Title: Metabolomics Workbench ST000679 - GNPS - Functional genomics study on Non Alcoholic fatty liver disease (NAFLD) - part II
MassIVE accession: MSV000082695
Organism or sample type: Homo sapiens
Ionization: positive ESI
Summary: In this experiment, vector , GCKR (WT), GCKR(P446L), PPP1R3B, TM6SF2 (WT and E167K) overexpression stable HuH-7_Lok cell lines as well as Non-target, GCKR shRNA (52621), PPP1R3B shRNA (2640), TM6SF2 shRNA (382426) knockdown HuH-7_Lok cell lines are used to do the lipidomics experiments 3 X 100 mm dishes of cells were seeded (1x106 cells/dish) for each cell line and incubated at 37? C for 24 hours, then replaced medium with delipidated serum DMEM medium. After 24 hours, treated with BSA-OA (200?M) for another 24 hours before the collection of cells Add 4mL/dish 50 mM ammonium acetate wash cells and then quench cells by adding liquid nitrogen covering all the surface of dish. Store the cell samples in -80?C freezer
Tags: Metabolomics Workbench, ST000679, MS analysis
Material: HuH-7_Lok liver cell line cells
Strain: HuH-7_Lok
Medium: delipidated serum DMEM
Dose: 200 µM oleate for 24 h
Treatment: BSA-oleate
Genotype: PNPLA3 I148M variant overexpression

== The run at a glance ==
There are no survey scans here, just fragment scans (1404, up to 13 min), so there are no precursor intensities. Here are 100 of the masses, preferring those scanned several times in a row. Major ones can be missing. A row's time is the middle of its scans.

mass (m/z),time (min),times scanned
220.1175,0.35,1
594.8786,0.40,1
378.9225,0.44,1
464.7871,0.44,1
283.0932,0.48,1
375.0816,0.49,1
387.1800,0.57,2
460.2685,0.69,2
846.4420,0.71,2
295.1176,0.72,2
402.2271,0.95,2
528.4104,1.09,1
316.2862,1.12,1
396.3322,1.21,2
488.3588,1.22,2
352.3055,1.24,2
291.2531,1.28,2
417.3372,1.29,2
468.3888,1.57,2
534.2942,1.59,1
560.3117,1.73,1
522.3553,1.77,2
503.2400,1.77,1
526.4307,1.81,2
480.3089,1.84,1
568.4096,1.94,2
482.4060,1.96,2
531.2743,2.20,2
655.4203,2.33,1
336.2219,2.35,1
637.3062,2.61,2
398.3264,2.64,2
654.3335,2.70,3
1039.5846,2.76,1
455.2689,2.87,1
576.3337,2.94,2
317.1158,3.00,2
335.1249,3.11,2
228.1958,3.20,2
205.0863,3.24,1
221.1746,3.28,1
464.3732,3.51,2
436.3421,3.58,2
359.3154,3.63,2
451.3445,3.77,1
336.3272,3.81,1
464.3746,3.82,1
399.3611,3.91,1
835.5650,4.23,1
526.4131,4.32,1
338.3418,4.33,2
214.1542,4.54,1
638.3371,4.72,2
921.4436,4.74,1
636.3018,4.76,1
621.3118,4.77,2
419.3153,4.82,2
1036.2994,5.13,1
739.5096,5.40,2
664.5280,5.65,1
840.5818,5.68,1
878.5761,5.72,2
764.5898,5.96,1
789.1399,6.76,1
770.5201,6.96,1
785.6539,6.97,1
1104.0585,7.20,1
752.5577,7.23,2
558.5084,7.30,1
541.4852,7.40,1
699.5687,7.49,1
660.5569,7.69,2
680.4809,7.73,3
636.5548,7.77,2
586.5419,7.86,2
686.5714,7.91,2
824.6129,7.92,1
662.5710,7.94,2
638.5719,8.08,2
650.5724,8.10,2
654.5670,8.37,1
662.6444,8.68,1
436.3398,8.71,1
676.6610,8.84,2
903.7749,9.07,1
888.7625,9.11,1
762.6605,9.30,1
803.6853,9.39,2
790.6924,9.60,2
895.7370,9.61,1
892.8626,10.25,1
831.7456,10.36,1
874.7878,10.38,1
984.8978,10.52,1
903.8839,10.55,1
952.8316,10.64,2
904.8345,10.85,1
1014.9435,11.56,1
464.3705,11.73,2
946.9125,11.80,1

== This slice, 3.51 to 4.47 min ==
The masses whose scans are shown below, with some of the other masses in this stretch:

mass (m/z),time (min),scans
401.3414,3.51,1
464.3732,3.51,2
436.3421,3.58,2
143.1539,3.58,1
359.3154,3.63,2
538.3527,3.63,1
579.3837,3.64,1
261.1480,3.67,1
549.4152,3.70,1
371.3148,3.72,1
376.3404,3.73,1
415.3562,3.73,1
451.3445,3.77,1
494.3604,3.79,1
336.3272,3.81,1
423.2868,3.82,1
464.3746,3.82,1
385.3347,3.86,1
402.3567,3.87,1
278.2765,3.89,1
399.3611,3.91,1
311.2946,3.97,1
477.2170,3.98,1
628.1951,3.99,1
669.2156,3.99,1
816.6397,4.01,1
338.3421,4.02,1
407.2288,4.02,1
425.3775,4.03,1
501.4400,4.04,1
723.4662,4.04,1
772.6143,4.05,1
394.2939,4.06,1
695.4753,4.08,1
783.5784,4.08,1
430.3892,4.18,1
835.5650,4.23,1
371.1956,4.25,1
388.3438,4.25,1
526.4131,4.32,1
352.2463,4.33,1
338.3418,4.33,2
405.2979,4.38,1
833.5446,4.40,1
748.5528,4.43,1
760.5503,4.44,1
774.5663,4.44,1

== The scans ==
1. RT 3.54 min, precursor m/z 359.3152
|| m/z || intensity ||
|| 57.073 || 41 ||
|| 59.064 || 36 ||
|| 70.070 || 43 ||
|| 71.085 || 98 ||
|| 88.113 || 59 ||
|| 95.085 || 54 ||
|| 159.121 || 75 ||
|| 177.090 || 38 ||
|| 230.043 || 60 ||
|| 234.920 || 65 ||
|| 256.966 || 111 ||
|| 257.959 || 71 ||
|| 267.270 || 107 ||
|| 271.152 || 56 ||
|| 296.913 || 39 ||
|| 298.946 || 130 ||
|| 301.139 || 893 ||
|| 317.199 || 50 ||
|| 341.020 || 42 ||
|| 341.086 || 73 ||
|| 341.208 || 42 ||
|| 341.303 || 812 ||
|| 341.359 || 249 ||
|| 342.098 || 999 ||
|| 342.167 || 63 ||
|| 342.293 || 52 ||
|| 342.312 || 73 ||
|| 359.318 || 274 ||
The ion is C21H43O4+.

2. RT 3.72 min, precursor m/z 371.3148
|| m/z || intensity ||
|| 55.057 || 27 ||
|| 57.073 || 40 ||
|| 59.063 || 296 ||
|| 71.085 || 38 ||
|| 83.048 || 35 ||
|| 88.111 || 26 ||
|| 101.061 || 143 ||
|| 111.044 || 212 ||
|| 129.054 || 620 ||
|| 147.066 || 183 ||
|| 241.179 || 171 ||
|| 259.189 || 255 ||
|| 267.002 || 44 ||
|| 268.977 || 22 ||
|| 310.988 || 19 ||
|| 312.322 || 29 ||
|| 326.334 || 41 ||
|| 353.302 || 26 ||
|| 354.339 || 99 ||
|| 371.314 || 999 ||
[M+H]+ of C22H42O4; best candidate, uncertain: Di(2-ethylhexyl) adipate, CCCCC(CC)COC(=O)CCCCC(=O)OCC(CC)CCCC. Estimated probability 0.56. Likely class: Fatty Acyls.
Peaks: m/z 71.085 C5H11+; m/z 83.048 C5H7O+; m/z 101.061 C5H9O2+; m/z 111.044 C6H7O2+; m/z 129.054 C6H9O3+; m/z 147.066 C6H11O4+; m/z 241.179 C14H25O3+; m/z 259.189 C14H27O4+; m/z 371.314 precursor
Possible structures for C22H42O4 [M+H]+ (probability): 0.56 Di(2-ethylhexyl) adipate, CCCCC(CC)COC(=O)CCCCC(=O)OCC(CC)CCCC; 0.12 Dioctyl adipate, CCCCCCCCOC(=O)CCCCC(=O)OCCCCCCCC; 0.04 bis(6-methylheptyl) hexanedioate, CC(C)CCCCCOC(=O)CCCCC(=O)OCCCCCC(C)C; 0.28 something else

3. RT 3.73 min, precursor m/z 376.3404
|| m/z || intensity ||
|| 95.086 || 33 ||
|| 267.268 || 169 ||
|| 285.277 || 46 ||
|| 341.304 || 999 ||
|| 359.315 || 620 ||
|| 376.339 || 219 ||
Likely formula C21H42O4 ([M+NH4]+, ion C21H46NO4+). Estimated probability 1.00.
Peaks: m/z 267.268 C18H35O+; m/z 285.277 C18H37O2+ (loss of C3H9NO2); m/z 341.304 C21H41O3+ (loss of H2O + NH3); m/z 359.315 C21H43O4+ (loss of NH3); m/z 376.339 precursor

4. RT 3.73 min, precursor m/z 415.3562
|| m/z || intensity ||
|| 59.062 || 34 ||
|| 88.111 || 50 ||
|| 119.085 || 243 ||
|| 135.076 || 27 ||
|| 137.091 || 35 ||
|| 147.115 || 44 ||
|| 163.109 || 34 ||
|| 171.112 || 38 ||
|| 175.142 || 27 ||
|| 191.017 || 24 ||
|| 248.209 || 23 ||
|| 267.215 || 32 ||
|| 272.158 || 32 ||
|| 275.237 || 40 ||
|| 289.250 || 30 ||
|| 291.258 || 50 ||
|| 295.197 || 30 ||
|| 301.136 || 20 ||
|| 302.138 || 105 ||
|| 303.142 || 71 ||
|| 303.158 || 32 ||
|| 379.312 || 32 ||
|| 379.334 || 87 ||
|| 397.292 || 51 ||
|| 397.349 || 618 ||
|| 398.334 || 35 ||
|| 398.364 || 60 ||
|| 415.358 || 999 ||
Best ion formula, uncertain: C28H47O2+. Estimated probability 0.78. Likely class: Steroids and steroid derivatives.
Peaks: m/z 119.085 C9H11+; m/z 275.237 C19H31O+; m/z 379.334 C28H43+ (loss of 2 H2O); m/z 397.349 C28H45O+ (loss of H2O); m/z 415.358 precursor
Possible structures (probability): 0.10 C=C(CCC(C)C1CCC2C3=C(CCC21C)C1(C)CCC(O)CC1C(O)C3)C(C)C as [M+H]+; 0.06 CC(C)CCCC(C)C1CC(O)C2(CO)C3=CCC4CC(O)CCC4(C)C3CCC12C as [M+H-H2O]+; 0.04 24-methylenecholest-4-ene-3beta,6beta-diol, C=C(CCC(C)C1CCC2C3CC(O)C4=CC(O)CCC4(C)C3CCC12C)C(C)C as [M+H]+; 0.80 something else

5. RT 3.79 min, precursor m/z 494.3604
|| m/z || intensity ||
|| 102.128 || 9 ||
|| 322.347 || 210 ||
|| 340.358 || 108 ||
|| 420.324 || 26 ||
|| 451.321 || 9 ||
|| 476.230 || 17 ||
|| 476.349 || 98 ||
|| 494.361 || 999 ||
Lipid LPE O-20:1 (C25H52NO6P, [M+H]+); chains and positions are not fixed. Estimated probability 0.91.
Peaks: m/z 102.128 C6H16N+; m/z 322.347 C22H44N+; m/z 340.358 C22H46NO+; m/z 420.324 C22H47NO4P+ (loss of C3H6O2); m/z 451.321 C23H48O6P+ (loss of C2H5N); m/z 476.349 C25H51NO5P+ (loss of H2O); m/z 494.361 precursor

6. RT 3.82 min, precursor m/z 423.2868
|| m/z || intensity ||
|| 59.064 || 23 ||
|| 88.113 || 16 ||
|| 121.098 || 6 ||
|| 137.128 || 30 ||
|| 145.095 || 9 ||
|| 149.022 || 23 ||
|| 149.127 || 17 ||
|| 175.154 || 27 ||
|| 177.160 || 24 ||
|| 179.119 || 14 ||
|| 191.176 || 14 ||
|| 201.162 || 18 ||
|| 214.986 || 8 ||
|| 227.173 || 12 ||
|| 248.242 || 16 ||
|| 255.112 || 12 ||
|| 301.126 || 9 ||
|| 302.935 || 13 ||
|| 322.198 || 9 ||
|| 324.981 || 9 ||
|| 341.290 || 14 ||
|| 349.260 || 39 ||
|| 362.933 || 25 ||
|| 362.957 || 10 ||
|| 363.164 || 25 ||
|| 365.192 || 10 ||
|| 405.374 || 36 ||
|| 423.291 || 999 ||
Best ion formula, uncertain: C23H44KO4+. This ion alone may not settle the call.

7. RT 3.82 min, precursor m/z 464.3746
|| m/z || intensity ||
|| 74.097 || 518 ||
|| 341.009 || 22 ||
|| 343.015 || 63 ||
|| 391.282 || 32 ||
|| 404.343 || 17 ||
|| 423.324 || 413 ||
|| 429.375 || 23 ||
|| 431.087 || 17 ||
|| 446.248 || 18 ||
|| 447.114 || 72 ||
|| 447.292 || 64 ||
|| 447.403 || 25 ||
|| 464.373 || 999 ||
Best ion formula, uncertain: C28H50NO4+. This scan alone may not settle the call.

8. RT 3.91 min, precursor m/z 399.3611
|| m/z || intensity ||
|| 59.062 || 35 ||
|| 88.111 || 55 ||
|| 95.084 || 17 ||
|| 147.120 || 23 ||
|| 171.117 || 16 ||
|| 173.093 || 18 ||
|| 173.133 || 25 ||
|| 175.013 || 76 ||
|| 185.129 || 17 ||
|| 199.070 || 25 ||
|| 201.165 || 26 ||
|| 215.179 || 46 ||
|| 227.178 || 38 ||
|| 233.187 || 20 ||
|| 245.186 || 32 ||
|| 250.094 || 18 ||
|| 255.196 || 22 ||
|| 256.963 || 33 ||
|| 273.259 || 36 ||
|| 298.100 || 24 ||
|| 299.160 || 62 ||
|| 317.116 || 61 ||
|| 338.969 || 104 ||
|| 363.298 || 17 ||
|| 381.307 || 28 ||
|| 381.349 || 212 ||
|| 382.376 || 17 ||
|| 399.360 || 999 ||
Best ion formula, uncertain: C28H47O+.

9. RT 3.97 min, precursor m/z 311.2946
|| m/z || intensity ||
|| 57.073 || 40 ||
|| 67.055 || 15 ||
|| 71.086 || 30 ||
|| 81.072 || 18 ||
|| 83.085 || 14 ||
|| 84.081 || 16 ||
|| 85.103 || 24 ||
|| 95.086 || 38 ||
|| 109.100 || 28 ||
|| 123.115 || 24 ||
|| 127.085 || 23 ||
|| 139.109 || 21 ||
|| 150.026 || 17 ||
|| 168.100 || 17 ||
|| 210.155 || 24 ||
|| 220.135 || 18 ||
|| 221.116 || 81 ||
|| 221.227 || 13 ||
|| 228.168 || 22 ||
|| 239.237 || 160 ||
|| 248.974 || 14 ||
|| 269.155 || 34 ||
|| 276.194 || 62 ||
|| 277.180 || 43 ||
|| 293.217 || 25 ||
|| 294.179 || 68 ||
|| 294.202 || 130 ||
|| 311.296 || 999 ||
Best ion formula, uncertain: C20H39O2+. This scan alone may not settle the call.

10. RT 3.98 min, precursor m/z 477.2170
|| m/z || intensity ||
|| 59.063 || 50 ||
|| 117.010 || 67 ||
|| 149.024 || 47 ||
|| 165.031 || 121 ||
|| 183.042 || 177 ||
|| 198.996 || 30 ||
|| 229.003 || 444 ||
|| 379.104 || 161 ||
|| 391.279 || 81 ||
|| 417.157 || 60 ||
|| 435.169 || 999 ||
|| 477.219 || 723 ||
Best ion formula, uncertain: C22H39O7P2+. Estimated probability 0.74.
Peaks: m/z 149.024 C8H5O3+; m/z 165.031 C5H10O4P+; m/z 417.157 C19H31O6P2+ (loss of C3H8O); m/z 435.169 C19H33O7P2+ (loss of C3H6); m/z 477.219 precursor

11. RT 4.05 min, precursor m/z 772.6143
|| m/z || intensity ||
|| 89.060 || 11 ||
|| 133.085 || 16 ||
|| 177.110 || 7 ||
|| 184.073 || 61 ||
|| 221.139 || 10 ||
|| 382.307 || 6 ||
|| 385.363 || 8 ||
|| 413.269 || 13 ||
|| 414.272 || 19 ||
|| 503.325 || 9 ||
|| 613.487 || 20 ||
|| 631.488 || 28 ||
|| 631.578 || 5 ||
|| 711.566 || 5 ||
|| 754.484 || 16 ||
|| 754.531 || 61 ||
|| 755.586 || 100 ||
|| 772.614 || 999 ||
Losses from the precursor: NH3 to 755.586. Low-mass fragments fit 89.060 C4H9O2+. No formula scored well. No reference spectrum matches.

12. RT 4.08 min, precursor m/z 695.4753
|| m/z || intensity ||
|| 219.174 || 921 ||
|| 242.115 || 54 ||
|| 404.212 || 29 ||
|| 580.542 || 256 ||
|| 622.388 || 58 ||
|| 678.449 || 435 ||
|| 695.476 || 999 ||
Best ion formula, uncertain: C40H63N4O6+. Estimated probability 0.67.
Peaks: m/z 219.174 C15H23O+; m/z 622.388 C36H52N3O6+ (loss of C4H11N); m/z 678.449 C40H60N3O6+ (loss of NH3); m/z 695.476 precursor

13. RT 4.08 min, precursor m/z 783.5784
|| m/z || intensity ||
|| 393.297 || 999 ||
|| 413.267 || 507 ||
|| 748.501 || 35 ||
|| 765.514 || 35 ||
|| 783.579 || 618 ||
Likely formula C46H80O8 ([M+Na]+, ion C46H80NaO8+). Estimated probability 0.83.

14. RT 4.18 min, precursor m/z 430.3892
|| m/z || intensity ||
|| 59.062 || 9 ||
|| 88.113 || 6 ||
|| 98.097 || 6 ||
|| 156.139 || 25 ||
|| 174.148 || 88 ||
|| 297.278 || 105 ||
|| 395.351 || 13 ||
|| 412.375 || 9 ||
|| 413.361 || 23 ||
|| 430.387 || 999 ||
The ion is C25H52NO4+. Estimated probability 1.00.
Peaks: m/z 88.113 C5H14N+; m/z 98.097 C6H12N+; m/z 156.139 C9H18NO+; m/z 174.148 C9H20NO2+; m/z 297.278 C19H37O2+; m/z 395.351 C25H47O3+ (loss of H2O + NH3); m/z 413.361 C25H49O4+ (loss of NH3); m/z 430.387 precursor

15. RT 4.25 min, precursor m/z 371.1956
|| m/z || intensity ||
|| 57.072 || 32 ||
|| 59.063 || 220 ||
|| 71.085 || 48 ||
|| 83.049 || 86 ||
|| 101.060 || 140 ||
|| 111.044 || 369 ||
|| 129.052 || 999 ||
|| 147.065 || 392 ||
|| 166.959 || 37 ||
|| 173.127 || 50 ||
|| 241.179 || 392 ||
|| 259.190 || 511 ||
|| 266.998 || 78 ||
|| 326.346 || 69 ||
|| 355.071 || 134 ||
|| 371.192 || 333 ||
Ranked ion formulas (unconfirmed): C17H33NaO5P+, score 0.10. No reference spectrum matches.

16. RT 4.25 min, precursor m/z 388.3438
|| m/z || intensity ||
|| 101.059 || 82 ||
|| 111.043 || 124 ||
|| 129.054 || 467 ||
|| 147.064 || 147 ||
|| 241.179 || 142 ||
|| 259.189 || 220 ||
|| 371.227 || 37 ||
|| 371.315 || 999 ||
Likely Di(2-ethylhexyl) adipate, CCCCC(CC)COC(=O)CCCCC(=O)OCC(CC)CCCC (C22H42O4, [M+NH4]+). Estimated probability 0.85.
Peaks: m/z 101.059 C5H9O2+; m/z 111.043 C6H7O2+; m/z 129.054 C6H9O3+; m/z 259.189 C14H27O4+ (*OC(=O)CCCCC(=O)OCC(CC)CCCC); m/z 371.315 C22H43O4+ (loss of NH3)
Possible structures for C22H42O4 [M+NH4]+ (probability): 0.85 Di(2-ethylhexyl) adipate, CCCCC(CC)COC(=O)CCCCC(=O)OCC(CC)CCCC; 0.07 Dioctyl adipate, CCCCCCCCOC(=O)CCCCC(=O)OCCCCCCCC; 0.08 something else

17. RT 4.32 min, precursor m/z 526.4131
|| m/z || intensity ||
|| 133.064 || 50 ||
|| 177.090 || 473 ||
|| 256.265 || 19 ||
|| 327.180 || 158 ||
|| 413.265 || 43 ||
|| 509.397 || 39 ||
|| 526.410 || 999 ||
Ranked ion formulas (unconfirmed): C30H56NO6+, score 0.62. The first would be C30H55NO6 as [M+H]+. Assuming C30H56NO6+: peaks explained: 327.180 C17H27O6+, 177.090 C11H13O2+, 133.064 C9H9O+. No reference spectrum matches.

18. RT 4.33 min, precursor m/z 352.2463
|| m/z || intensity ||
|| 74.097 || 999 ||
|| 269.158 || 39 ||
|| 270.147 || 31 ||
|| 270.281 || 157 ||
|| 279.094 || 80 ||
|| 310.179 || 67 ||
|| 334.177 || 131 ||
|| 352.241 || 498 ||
Low-mass fragments fit 74.097 C4H12N+. Ranked ion formulas (unconfirmed): C20H34NO4+, score 0.14. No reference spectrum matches.

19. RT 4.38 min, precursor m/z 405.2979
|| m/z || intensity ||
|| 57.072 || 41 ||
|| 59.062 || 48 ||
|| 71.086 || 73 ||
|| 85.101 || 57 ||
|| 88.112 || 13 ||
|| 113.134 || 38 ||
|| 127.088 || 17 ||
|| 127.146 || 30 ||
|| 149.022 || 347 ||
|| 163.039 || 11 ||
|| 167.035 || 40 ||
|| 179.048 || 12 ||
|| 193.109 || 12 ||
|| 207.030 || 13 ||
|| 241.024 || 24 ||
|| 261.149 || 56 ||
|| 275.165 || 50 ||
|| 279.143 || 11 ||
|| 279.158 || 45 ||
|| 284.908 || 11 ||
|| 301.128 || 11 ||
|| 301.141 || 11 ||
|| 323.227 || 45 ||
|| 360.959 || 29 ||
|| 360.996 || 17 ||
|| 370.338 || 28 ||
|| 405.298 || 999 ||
Likely formula C25H40O4 ([M+H]+, ion C25H41O4+). Estimated probability 0.76. Likely class: Benzene and substituted derivatives.
Peaks: m/z 71.086 C5H11+; m/z 85.101 C6H13+; m/z 149.022 C8H5O3+; m/z 167.035 C8H7O4+; m/z 261.149 C16H21O3+; m/z 275.165 C17H23O3+; m/z 279.158 C16H23O4+; m/z 405.298 precursor
Possible structures for C25H40O4 [M+H]+ (probability): 0.09 2-O-(6-methylheptyl) 1-O-nonyl benzene-1,2-dicarboxylate, CCCCCCCCCOC(=O)c1ccccc1C(=O)OCCCCCC(C)C; 0.07 CC(C)CCCCCCOC(=O)c1ccccc1C(=O)OCCCCCC(C)C; 0.06 2-(15-methylhexadecoxycarbonyl)benzoic acid, CC(C)CCCCCCCCCCCCCCOC(=O)c1ccccc1C(=O)O; 0.05 2-(14-methylhexadecoxycarbonyl)benzoic acid, CCC(C)CCCCCCCCCCCCCOC(=O)c1ccccc1C(=O)O; 0.73 something else

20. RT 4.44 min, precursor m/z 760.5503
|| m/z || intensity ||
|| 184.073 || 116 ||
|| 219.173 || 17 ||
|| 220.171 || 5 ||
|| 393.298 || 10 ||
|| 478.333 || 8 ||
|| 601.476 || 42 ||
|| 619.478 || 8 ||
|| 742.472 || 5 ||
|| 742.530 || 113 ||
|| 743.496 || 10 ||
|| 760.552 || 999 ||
Best ion formula, uncertain: C41H79NO9P+. This scan alone may not settle the call. Estimated probability 0.64.
Peaks: m/z 184.073 C5H15NO4P+; m/z 219.173 C15H23O+; m/z 393.298 C24H41O4+; m/z 601.476 C38H66O3P+; m/z 760.552 precursor

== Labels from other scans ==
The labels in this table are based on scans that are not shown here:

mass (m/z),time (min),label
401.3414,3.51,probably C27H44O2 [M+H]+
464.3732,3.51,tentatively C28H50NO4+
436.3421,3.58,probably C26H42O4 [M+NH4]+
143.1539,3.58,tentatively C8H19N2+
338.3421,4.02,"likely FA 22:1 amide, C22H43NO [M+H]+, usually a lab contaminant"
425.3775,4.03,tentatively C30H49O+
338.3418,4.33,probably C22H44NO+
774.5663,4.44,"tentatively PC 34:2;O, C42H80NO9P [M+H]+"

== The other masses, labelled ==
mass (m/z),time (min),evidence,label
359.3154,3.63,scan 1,probably C21H43O4+
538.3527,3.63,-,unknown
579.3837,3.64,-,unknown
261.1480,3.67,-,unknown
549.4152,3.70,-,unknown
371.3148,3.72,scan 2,"tentatively Di(2-ethylhexyl) adipate, C22H42O4 [M+H]+, usually a lab contaminant"
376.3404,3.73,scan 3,probably C21H42O4 [M+NH4]+
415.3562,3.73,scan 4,tentatively C28H47O2+
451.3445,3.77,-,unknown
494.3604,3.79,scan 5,"LPE O-20:1, C25H52NO6P [M+H]+"
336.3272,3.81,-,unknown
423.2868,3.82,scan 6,tentatively C23H44KO4+
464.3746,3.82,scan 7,tentatively C28H50NO4+
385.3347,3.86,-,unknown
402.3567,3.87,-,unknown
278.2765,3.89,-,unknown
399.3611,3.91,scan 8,tentatively C28H47O+
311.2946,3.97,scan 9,tentatively C20H39O2+
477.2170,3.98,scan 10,tentatively C22H39O7P2+
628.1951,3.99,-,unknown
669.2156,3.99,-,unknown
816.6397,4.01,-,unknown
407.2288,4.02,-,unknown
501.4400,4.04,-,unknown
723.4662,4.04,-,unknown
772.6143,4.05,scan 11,unknown
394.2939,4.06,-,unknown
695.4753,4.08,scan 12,tentatively C40H63N4O6+
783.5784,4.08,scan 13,probably C46H80O8 [M+Na]+
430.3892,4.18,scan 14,C25H52NO4+
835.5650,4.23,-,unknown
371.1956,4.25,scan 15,unknown
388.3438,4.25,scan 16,"likely Di(2-ethylhexyl) adipate, C22H42O4 [M+NH4]+, usually a lab contaminant"
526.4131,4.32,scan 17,unknown
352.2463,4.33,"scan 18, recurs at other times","unknown (perhaps background, or a peak's tail)"
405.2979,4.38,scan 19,probably C25H40O4 [M+H]+
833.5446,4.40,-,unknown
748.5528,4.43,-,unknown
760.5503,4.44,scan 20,tentatively C41H79NO9P+